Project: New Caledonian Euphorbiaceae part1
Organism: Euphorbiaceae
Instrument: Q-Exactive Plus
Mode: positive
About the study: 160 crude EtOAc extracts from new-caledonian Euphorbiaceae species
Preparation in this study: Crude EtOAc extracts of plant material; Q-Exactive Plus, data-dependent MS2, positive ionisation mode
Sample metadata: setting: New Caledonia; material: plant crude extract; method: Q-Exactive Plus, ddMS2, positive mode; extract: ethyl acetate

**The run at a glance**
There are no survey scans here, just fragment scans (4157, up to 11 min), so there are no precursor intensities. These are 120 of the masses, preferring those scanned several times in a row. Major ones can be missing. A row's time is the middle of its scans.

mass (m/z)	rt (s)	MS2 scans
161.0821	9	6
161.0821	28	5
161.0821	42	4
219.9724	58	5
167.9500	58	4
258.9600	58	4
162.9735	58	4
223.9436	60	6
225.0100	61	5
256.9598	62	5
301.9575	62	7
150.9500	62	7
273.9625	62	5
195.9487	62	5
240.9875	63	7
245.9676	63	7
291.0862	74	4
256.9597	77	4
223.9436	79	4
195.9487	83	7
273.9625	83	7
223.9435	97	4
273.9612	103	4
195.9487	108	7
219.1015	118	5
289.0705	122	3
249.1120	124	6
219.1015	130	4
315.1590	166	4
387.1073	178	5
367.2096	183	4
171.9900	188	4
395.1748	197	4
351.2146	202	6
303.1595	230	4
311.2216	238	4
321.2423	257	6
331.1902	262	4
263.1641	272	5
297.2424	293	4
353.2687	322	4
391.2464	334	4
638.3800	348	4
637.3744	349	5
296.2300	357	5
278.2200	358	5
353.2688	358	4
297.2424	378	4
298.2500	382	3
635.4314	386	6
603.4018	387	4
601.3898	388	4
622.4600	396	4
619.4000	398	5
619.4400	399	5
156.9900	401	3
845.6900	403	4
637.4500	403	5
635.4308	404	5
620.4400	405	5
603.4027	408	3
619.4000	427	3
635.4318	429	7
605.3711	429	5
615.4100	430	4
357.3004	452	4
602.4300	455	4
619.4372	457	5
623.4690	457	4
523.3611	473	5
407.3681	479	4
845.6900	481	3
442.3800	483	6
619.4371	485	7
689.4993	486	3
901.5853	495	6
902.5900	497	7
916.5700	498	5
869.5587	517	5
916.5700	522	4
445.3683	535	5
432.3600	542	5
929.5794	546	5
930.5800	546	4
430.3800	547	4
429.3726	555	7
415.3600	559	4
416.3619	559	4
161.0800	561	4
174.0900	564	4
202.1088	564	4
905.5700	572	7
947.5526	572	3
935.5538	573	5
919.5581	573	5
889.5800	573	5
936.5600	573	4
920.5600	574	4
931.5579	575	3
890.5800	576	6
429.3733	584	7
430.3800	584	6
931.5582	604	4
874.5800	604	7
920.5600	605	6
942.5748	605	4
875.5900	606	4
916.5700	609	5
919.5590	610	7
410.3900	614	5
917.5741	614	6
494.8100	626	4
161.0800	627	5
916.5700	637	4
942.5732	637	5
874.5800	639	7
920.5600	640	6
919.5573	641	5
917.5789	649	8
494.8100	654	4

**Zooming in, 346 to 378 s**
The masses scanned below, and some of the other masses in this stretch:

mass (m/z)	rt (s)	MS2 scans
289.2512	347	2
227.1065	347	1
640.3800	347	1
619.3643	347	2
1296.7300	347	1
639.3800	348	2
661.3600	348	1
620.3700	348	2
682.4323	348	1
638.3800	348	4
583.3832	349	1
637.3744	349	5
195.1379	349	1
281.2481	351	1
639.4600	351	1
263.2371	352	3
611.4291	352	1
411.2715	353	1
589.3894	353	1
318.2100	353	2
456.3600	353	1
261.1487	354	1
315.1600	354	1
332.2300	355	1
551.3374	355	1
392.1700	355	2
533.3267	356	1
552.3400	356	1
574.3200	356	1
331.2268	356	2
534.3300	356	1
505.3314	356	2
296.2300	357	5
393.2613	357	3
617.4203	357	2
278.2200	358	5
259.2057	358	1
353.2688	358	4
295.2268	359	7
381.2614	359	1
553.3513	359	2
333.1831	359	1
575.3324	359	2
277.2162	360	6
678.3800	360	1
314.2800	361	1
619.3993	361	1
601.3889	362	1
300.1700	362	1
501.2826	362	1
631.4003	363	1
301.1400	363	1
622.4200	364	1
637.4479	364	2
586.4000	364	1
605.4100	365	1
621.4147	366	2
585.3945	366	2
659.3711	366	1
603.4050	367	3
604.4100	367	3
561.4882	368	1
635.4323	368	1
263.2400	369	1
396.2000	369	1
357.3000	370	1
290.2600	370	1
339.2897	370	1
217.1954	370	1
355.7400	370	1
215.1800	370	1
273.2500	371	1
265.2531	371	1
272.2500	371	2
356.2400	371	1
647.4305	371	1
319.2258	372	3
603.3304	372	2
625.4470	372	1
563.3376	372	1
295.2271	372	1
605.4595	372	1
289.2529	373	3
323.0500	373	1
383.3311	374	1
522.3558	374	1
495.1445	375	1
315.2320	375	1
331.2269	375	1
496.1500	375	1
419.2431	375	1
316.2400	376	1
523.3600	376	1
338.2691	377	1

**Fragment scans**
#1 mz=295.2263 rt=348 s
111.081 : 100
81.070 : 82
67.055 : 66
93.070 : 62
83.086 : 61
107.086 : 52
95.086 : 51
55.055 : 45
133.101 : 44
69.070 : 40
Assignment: Ion C18H31O3+; neutral C18H30O3, RDBE 4; structure open.
Annotated peaks:
55.055: C4H7+
67.055: C5H7+
69.070: C5H9+
81.070: C6H9+
83.086: C6H11+
93.070: C7H9+
95.086: C7H11+
107.086: C8H11+
111.081: C7H11O+

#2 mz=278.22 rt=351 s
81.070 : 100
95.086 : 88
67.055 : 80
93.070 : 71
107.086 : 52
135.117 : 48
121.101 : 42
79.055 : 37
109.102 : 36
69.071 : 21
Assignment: Best ion formula, uncertain: C18H29O2+. The selected precursor is its M+1 isotope peak. Estimated probability 0.89.

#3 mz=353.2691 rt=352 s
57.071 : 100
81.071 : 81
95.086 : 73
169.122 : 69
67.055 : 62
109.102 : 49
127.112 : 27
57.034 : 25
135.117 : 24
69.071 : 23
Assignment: Small ions: 169.122 C10H17O2+, 127.112 C8H15O+, 109.102 C8H13+, 95.086 C7H11+, 81.071 C6H9+, 69.071 C5H9+, 67.055 C5H7+. Formula: undetermined. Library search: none.

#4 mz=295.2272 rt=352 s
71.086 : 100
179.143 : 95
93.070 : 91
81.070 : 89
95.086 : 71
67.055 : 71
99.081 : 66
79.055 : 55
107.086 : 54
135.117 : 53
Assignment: C18H30O3, seen as [M+H]+: FA 18:3;O.
Annotated peaks:
67.055: C5H7+
71.086: C5H11+
79.055: C6H7+
81.070: C6H9+
93.070: C7H9+
95.086: C7H11+
99.081: C6H11O+
107.086: C8H11+
179.143: C12H19O+

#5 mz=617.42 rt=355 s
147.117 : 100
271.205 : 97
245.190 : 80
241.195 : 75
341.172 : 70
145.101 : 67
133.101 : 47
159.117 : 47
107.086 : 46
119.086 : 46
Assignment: Small ions: 119.086 C9H11+, 107.086 C8H11+. Formula: undetermined. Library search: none.

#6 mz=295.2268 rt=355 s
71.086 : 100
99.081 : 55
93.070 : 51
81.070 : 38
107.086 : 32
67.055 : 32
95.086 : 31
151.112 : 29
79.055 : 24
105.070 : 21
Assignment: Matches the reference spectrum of FA 18:3;O: C18H30O3, ion [M+H]+. The places of the oxygens and of any double bond are not determined. Compound class: fatty acid.
Annotated peaks:
67.055: C5H7+
71.086: C5H11+
79.055: C6H7+
81.070: C6H9+
93.070: C7H9+
95.086: C7H11+
99.081: C6H11O+
105.070: C8H9+
107.086: C8H11+
151.112: C10H15O+

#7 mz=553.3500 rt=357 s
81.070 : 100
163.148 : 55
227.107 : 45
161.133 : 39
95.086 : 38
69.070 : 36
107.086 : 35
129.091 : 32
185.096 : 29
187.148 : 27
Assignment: Small ions: 163.148 C12H19+, 161.133 C12H17+, 129.091 C7H13O2+, 107.086 C8H11+, 95.086 C7H11+, 81.070 C6H9+, 69.070 C5H9+. Formula: undetermined. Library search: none.

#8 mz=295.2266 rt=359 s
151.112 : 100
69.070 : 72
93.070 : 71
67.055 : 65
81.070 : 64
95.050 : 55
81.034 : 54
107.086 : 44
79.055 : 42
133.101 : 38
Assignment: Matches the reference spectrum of FA 18:3;O: C18H30O3, ion [M+H]+. The places of the oxygens and of any double bond are not determined. Compound class: fatty acid.
Annotated peaks:
67.055: C5H7+
69.070: C5H9+
79.055: C6H7+
81.034: C5H5O+
81.070: C6H9+
93.070: C7H9+
95.050: C6H7O+
107.086: C8H11+
151.112: C10H15O+

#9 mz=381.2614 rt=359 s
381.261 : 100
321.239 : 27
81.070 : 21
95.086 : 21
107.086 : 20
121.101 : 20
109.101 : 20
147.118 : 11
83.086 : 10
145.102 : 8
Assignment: Small ions: 109.101 C8H13+, 107.086 C8H11+, 95.086 C7H11+, 83.086 C6H11+, 81.070 C6H9+. Formula: undetermined. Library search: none.

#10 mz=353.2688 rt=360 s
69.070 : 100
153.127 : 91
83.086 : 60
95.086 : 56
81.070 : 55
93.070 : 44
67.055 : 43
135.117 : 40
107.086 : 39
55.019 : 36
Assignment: Level 3: C21H36O4 | [M+H]+ | MG 18:3 or isomer. The chain is known only by its carbons and double bonds.
Annotated peaks:
67.055: C5H7+
69.070: C5H9+
81.070: C6H9+
83.086: C6H11+
93.070: C7H9+
95.086: C7H11+
107.086: C8H11+

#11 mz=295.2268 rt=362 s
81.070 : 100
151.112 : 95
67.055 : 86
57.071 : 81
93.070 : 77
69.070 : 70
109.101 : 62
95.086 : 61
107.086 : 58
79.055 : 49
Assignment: C18H30O3, seen as [M+H]+: FA 18:3;O. Compound class: fatty acid.
Annotated peaks:
57.071: C4H9+
67.055: C5H7+
69.070: C5H9+
79.055: C6H7+
81.070: C6H9+
93.070: C7H9+
95.086: C7H11+
107.086: C8H11+
109.101: C8H13+
151.112: C10H15O+

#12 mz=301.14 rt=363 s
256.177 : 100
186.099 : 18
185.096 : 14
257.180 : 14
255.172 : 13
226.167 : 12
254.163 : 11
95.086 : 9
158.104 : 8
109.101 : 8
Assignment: Small ions: 109.101 C8H13+, 95.086 C7H11+. Formula: undetermined. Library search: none.

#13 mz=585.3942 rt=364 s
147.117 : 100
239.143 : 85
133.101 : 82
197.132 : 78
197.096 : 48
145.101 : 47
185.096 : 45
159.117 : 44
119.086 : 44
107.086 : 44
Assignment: Small ions: 119.086 C9H11+, 107.086 C8H11+. Formula: undetermined. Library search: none.

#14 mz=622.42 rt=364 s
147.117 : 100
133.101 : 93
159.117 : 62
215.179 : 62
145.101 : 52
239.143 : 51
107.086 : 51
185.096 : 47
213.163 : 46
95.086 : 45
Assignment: Small ions: 107.086 C8H11+, 95.086 C7H11+. Formula: undetermined. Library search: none.

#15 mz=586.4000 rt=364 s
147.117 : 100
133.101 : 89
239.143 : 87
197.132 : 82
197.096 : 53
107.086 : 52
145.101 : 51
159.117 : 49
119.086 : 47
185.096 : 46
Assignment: Small ions: 119.086 C9H11+, 107.086 C8H11+. Formula: undetermined. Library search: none.

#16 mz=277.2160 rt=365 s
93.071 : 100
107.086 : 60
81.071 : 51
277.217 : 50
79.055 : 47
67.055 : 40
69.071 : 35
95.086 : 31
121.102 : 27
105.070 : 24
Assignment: [M+H]+ of FA 18:4, C18H28O2; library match, given at the level the spectrum supports.
Annotated peaks:
67.055: C5H7+
69.071: C5H9+
79.055: C6H7+
81.071: C6H9+
93.071: C7H9+
95.086: C7H11+
105.070: C8H9+
107.086: C8H11+
277.217: C18H29O2+ precursor

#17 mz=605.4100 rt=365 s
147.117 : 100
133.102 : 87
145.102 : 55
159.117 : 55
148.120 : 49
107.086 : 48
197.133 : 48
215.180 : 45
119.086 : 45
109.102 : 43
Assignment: Small ions: 119.086 C9H11+, 109.102 C8H13+, 107.086 C8H11+. Formula: undetermined. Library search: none.

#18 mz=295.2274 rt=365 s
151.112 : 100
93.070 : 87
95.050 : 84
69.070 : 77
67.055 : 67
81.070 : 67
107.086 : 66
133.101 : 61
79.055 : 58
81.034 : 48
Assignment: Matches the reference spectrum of FA 18:3;O: C18H30O3, ion [M+H]+. The places of the oxygens and of any double bond are not determined.
Annotated peaks:
67.055: C5H7+
69.070: C5H9+
79.055: C6H7+
81.034: C5H5O+
81.070: C6H9+
93.070: C7H9+
95.050: C6H7O+
107.086: C8H11+
151.112: C10H15O+

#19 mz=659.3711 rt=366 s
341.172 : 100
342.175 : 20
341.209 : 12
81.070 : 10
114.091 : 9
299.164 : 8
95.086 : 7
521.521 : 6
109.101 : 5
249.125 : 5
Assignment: Small ions: 114.091 C6H12NO+, 109.101 C8H13+, 95.086 C7H11+, 81.070 C6H9+. Formula: undetermined. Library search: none.

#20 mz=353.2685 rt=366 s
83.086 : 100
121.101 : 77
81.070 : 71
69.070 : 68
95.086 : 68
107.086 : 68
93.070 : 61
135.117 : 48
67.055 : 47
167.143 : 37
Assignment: Tentative: MG 18:3 (C21H36O4, [M+H]+). Compound class: monoacylglycerol.
Annotated peaks:
67.055: C5H7+
69.070: C5H9+
81.070: C6H9+
83.086: C6H11+
93.070: C7H9+
95.086: C7H11+
107.086: C8H11+

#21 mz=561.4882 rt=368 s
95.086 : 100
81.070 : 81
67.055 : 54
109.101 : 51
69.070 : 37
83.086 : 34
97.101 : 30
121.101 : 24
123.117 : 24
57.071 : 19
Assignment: Level 3: C18H32O2 | [2M+H]+ | FA 18:2 or isomer. The chain is known only by its carbons and double bonds. Class: fatty acid.
Annotated peaks:
81.070: C6H9+
83.086: C6H11+
95.086: C7H11+
97.101: C7H13+
109.101: C8H13+
123.117: C9H15+

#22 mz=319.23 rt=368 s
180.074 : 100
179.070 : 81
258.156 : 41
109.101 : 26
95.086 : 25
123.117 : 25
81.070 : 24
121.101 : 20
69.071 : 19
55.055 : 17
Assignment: Small ions: 109.101 C8H13+, 95.086 C7H11+, 81.070 C6H9+, 69.071 C5H9+, 55.055 C4H7+. Formula: undetermined. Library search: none.

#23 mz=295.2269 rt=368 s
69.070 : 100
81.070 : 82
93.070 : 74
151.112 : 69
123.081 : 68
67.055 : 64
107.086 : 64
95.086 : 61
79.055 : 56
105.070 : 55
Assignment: FA 18:3;O, C18H30O3, [M+H]+ (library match). Compound class: fatty acid.
Annotated peaks:
67.055: C5H7+
69.070: C5H9+
79.055: C6H7+
81.070: C6H9+
93.070: C7H9+
95.086: C7H11+
105.070: C8H9+
107.086: C8H11+
123.081: C8H11O+
151.112: C10H15O+

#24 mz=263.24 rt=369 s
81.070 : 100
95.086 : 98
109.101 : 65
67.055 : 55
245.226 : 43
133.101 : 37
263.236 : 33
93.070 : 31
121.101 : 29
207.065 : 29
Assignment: Formula: undetermined. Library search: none.

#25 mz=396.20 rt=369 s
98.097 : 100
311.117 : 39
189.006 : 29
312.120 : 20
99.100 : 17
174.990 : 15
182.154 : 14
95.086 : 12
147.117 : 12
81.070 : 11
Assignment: Small ions: 98.097 C6H12N+, 95.086 C7H11+, 81.070 C6H9+. Formula: undetermined. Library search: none.

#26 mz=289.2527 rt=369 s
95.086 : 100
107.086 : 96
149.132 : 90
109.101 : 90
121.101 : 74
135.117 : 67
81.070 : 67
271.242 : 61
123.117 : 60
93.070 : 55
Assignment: [M+H-H2O]+ of FA 20:3, C20H34O2; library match, given at the level the spectrum supports. Double-bond position and branching are not determined. Compound class: fatty acid.
Annotated peaks:
81.070: C6H9+
93.070: C7H9+
95.086: C7H11+
107.086: C8H11+
109.101: C8H13+
123.117: C9H15+
149.132: C11H17+
271.242: C20H31+

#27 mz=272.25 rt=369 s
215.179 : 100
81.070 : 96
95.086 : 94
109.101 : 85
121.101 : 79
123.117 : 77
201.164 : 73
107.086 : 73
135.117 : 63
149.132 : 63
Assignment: Formula: undetermined. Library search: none.

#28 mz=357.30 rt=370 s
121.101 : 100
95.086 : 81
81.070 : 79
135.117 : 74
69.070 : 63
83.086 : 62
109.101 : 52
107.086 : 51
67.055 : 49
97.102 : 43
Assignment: MG 18:1, C21H40O4, [M+H]+ (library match). The chain is known only by its carbons and double bonds. Compound class: monoacylglycerol.
Annotated peaks:
67.055: C5H7+
69.070: C5H9+
81.070: C6H9+
83.086: C6H11+
95.086: C7H11+
97.102: C7H13+
107.086: C8H11+
109.101: C8H13+

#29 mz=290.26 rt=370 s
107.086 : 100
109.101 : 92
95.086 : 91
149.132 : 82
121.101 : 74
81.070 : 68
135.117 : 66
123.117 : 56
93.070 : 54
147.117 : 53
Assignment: Small ions: 149.132 C11H17+, 123.117 C9H15+, 109.101 C8H13+, 107.086 C8H11+, 95.086 C7H11+, 93.070 C7H9+, 81.070 C6H9+. Formula: undetermined. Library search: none.

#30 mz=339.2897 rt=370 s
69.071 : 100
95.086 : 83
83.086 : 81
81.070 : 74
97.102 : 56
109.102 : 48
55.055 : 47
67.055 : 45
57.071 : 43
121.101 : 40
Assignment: Comes out with scan 28, and the two masses fit one molecule, C21H40O4, as [M+H]+ there and [M+H-H2O]+ here. [M+H-H2O]+ of MG 18:1, C21H40O4; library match, given at the level the spectrum supports. The chain is known only by its carbons and double bonds. Class: monoacylglycerol.
Annotated peaks:
55.055: C4H7+
57.071: C4H9+
67.055: C5H7+
69.071: C5H9+
81.070: C6H9+
83.086: C6H11+
95.086: C7H11+
97.102: C7H13+
109.102: C8H13+

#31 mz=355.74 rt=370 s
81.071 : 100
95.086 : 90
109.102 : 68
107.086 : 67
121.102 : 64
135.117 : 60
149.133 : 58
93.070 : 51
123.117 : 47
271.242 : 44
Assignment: Small ions: 149.133 C11H17+, 123.117 C9H15+, 109.102 C8H13+, 107.086 C8H11+, 95.086 C7H11+, 93.070 C7H9+, 81.071 C6H9+. Formula: undetermined. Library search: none.

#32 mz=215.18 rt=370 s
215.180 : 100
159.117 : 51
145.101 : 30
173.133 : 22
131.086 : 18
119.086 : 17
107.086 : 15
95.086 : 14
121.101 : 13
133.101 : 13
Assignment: Small ions: 173.133 C13H17+, 131.086 C10H11+, 119.086 C9H11+, 107.086 C8H11+, 95.086 C7H11+. Formula: undetermined. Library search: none.

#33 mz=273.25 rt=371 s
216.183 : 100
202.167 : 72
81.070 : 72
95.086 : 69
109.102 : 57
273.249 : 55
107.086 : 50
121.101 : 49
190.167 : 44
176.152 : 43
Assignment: Formula: undetermined. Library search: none.

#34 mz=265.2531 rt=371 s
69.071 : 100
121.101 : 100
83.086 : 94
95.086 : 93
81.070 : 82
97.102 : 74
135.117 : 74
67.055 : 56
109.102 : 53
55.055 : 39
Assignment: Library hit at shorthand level: FA 18:1 | C18H34O2 | [M+H-H2O]+. Belongs to fatty acid.
Annotated peaks:
55.055: C4H7+
67.055: C5H7+
69.071: C5H9+
81.070: C6H9+
83.086: C6H11+
95.086: C7H11+
97.102: C7H13+
109.102: C8H13+

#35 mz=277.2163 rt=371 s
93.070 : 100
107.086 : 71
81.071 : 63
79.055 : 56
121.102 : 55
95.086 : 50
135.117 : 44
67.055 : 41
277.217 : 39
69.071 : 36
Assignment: FA 18:4, C18H28O2, [M+H]+ (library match). Double-bond position and branching are not determined. (fatty acid).
Annotated peaks:
67.055: C5H7+
69.071: C5H9+
79.055: C6H7+
81.071: C6H9+
93.070: C7H9+
95.086: C7H11+
107.086: C8H11+
277.217: C18H29O2+ precursor

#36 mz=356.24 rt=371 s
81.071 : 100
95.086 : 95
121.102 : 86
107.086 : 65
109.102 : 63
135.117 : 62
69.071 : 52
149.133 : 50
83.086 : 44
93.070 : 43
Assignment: Small ions: 149.133 C11H17+, 109.102 C8H13+, 107.086 C8H11+, 95.086 C7H11+, 93.070 C7H9+, 83.086 C6H11+, 81.071 C6H9+, 69.071 C5H9+. Formula: undetermined. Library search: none.

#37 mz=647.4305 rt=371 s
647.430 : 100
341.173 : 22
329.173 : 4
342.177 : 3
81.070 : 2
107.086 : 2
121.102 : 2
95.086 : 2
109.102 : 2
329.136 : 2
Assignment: Small ions: 109.102 C8H13+, 107.086 C8H11+, 95.086 C7H11+, 81.070 C6H9+. Formula: undetermined. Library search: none.

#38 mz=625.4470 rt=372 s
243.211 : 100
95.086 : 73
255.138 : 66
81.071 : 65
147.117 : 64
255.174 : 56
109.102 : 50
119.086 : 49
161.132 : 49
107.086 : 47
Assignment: Small ions: 161.132 C12H17+, 119.086 C9H11+, 109.102 C8H13+, 107.086 C8H11+, 95.086 C7H11+, 81.071 C6H9+. Formula: undetermined. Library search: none.

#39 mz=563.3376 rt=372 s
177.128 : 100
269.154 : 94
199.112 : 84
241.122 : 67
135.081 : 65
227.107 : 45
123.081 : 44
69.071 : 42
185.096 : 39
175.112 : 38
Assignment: Small ions: 135.081 C9H11O+, 123.081 C8H11O+, 69.071 C5H9+. Formula: undetermined. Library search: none.

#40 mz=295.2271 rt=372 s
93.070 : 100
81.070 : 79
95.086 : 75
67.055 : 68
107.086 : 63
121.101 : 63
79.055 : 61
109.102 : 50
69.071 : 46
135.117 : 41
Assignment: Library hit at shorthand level: FA 18:3;O | C18H30O3 | [M+H]+. The places of the oxygens and of any double bond are not determined. Class: fatty acid.
Annotated peaks:
67.055: C5H7+
69.071: C5H9+
79.055: C6H7+
81.070: C6H9+
93.070: C7H9+
95.086: C7H11+
107.086: C8H11+
109.102: C8H13+

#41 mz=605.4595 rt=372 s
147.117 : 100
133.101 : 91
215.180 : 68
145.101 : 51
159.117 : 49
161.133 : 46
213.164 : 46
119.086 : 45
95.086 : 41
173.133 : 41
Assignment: Small ions: 173.133 C13H17+, 161.133 C12H17+, 119.086 C9H11+, 95.086 C7H11+. Formula: undetermined. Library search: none.

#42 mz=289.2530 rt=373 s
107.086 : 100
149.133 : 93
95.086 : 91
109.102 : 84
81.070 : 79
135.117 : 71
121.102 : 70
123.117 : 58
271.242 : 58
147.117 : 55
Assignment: Lipid FA 20:3 (C20H34O2, [M+H-H2O]+), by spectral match. Belongs to fatty acid.
Annotated peaks:
81.070: C6H9+
95.086: C7H11+
107.086: C8H11+
109.102: C8H13+
123.117: C9H15+
149.133: C11H17+
271.242: C20H31+

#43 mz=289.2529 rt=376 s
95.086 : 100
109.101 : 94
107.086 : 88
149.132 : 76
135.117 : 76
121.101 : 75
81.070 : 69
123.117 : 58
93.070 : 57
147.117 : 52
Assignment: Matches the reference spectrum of FA 20:3: C20H34O2, ion [M+H-H2O]+. Class: fatty acid.
Annotated peaks:
81.070: C6H9+
93.070: C7H9+
95.086: C7H11+
107.086: C8H11+
109.101: C8H13+
123.117: C9H15+
149.132: C11H17+

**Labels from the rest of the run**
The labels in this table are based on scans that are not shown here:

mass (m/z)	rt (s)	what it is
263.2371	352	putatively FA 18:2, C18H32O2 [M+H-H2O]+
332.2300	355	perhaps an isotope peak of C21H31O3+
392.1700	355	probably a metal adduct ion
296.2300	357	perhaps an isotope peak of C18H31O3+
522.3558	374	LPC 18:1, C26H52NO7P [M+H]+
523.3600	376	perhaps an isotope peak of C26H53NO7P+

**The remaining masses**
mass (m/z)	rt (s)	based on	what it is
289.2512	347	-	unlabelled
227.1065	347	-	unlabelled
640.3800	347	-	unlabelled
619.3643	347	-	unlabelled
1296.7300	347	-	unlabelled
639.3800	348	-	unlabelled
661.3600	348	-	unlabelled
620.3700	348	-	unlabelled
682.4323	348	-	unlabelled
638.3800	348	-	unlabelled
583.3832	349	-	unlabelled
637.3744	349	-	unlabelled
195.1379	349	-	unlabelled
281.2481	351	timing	probably [M+H]+ of the molecule that gives 263.2371 (putatively FA 18:2)
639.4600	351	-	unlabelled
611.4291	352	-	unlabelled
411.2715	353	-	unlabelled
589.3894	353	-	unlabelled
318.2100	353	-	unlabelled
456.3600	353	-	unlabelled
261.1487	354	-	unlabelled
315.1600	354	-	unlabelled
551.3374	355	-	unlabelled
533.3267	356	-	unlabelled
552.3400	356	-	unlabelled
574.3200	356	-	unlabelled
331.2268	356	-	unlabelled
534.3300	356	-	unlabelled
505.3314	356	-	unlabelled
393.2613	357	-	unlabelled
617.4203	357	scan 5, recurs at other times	unlabelled (perhaps background, or a peak's tail)
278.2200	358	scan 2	perhaps an isotope peak of C18H29O2+
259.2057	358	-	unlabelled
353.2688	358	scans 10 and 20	tentatively MG 18:3 or an isomer, C21H36O4 [M+H]+
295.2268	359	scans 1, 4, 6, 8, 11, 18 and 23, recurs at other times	putatively FA 18:3;O, C18H30O3 [M+H]+ (perhaps background, or a peak's tail)
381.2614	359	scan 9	unlabelled
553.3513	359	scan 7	unlabelled
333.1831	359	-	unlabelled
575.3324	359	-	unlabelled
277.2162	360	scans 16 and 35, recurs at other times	putatively FA 18:4, C18H28O2 [M+H]+ (perhaps background, or a peak's tail)
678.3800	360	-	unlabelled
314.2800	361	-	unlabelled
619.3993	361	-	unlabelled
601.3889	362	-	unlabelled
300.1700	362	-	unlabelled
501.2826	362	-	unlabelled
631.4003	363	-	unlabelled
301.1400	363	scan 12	unlabelled
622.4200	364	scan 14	unlabelled
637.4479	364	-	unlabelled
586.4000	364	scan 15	unlabelled
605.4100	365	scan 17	unlabelled
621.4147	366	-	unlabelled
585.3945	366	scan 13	unlabelled
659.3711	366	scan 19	unlabelled
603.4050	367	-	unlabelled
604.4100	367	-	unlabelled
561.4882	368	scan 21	tentatively FA 18:2 or an isomer, C18H32O2 [2M+H]+
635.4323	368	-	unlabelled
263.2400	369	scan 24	unlabelled
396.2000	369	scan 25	unlabelled
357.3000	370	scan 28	putatively MG 18:1, C21H40O4 [M+H]+
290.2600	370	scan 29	unlabelled
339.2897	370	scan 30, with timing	probably [M+H-H2O]+ of the molecule that gives 357.3000 (putatively MG 18:1)
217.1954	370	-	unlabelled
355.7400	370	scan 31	unlabelled
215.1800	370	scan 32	unlabelled
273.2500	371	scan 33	unlabelled
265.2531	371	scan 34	putatively FA 18:1, C18H34O2 [M+H-H2O]+
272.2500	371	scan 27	unlabelled
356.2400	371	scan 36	unlabelled
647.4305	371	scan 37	unlabelled
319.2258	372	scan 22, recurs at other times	unlabelled (perhaps background, or a peak's tail)
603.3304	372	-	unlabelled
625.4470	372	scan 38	unlabelled
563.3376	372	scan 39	unlabelled
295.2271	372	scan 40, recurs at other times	putatively FA 18:3;O, C18H30O3 [M+H]+ (perhaps background, or a peak's tail)
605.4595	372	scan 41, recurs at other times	unlabelled (perhaps background, or a peak's tail)
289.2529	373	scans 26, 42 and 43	putatively FA 20:3, C20H34O2 [M+H-H2O]+
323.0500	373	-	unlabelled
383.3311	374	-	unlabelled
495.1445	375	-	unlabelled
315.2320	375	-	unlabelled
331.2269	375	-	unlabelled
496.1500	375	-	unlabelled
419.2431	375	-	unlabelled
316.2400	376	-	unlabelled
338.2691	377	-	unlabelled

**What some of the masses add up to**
- At 352 s, 2 masses probably come from one molecule, putatively FA 18:2 (C18H32O2): 263.2371 [M+H-H2O]+ and 281.2481 [M+H]+.
- At 370 s, 2 masses probably come from one molecule, putatively MG 18:1 (C21H40O4): 357.3000 [M+H]+ and 339.2897 [M+H-H2O]+.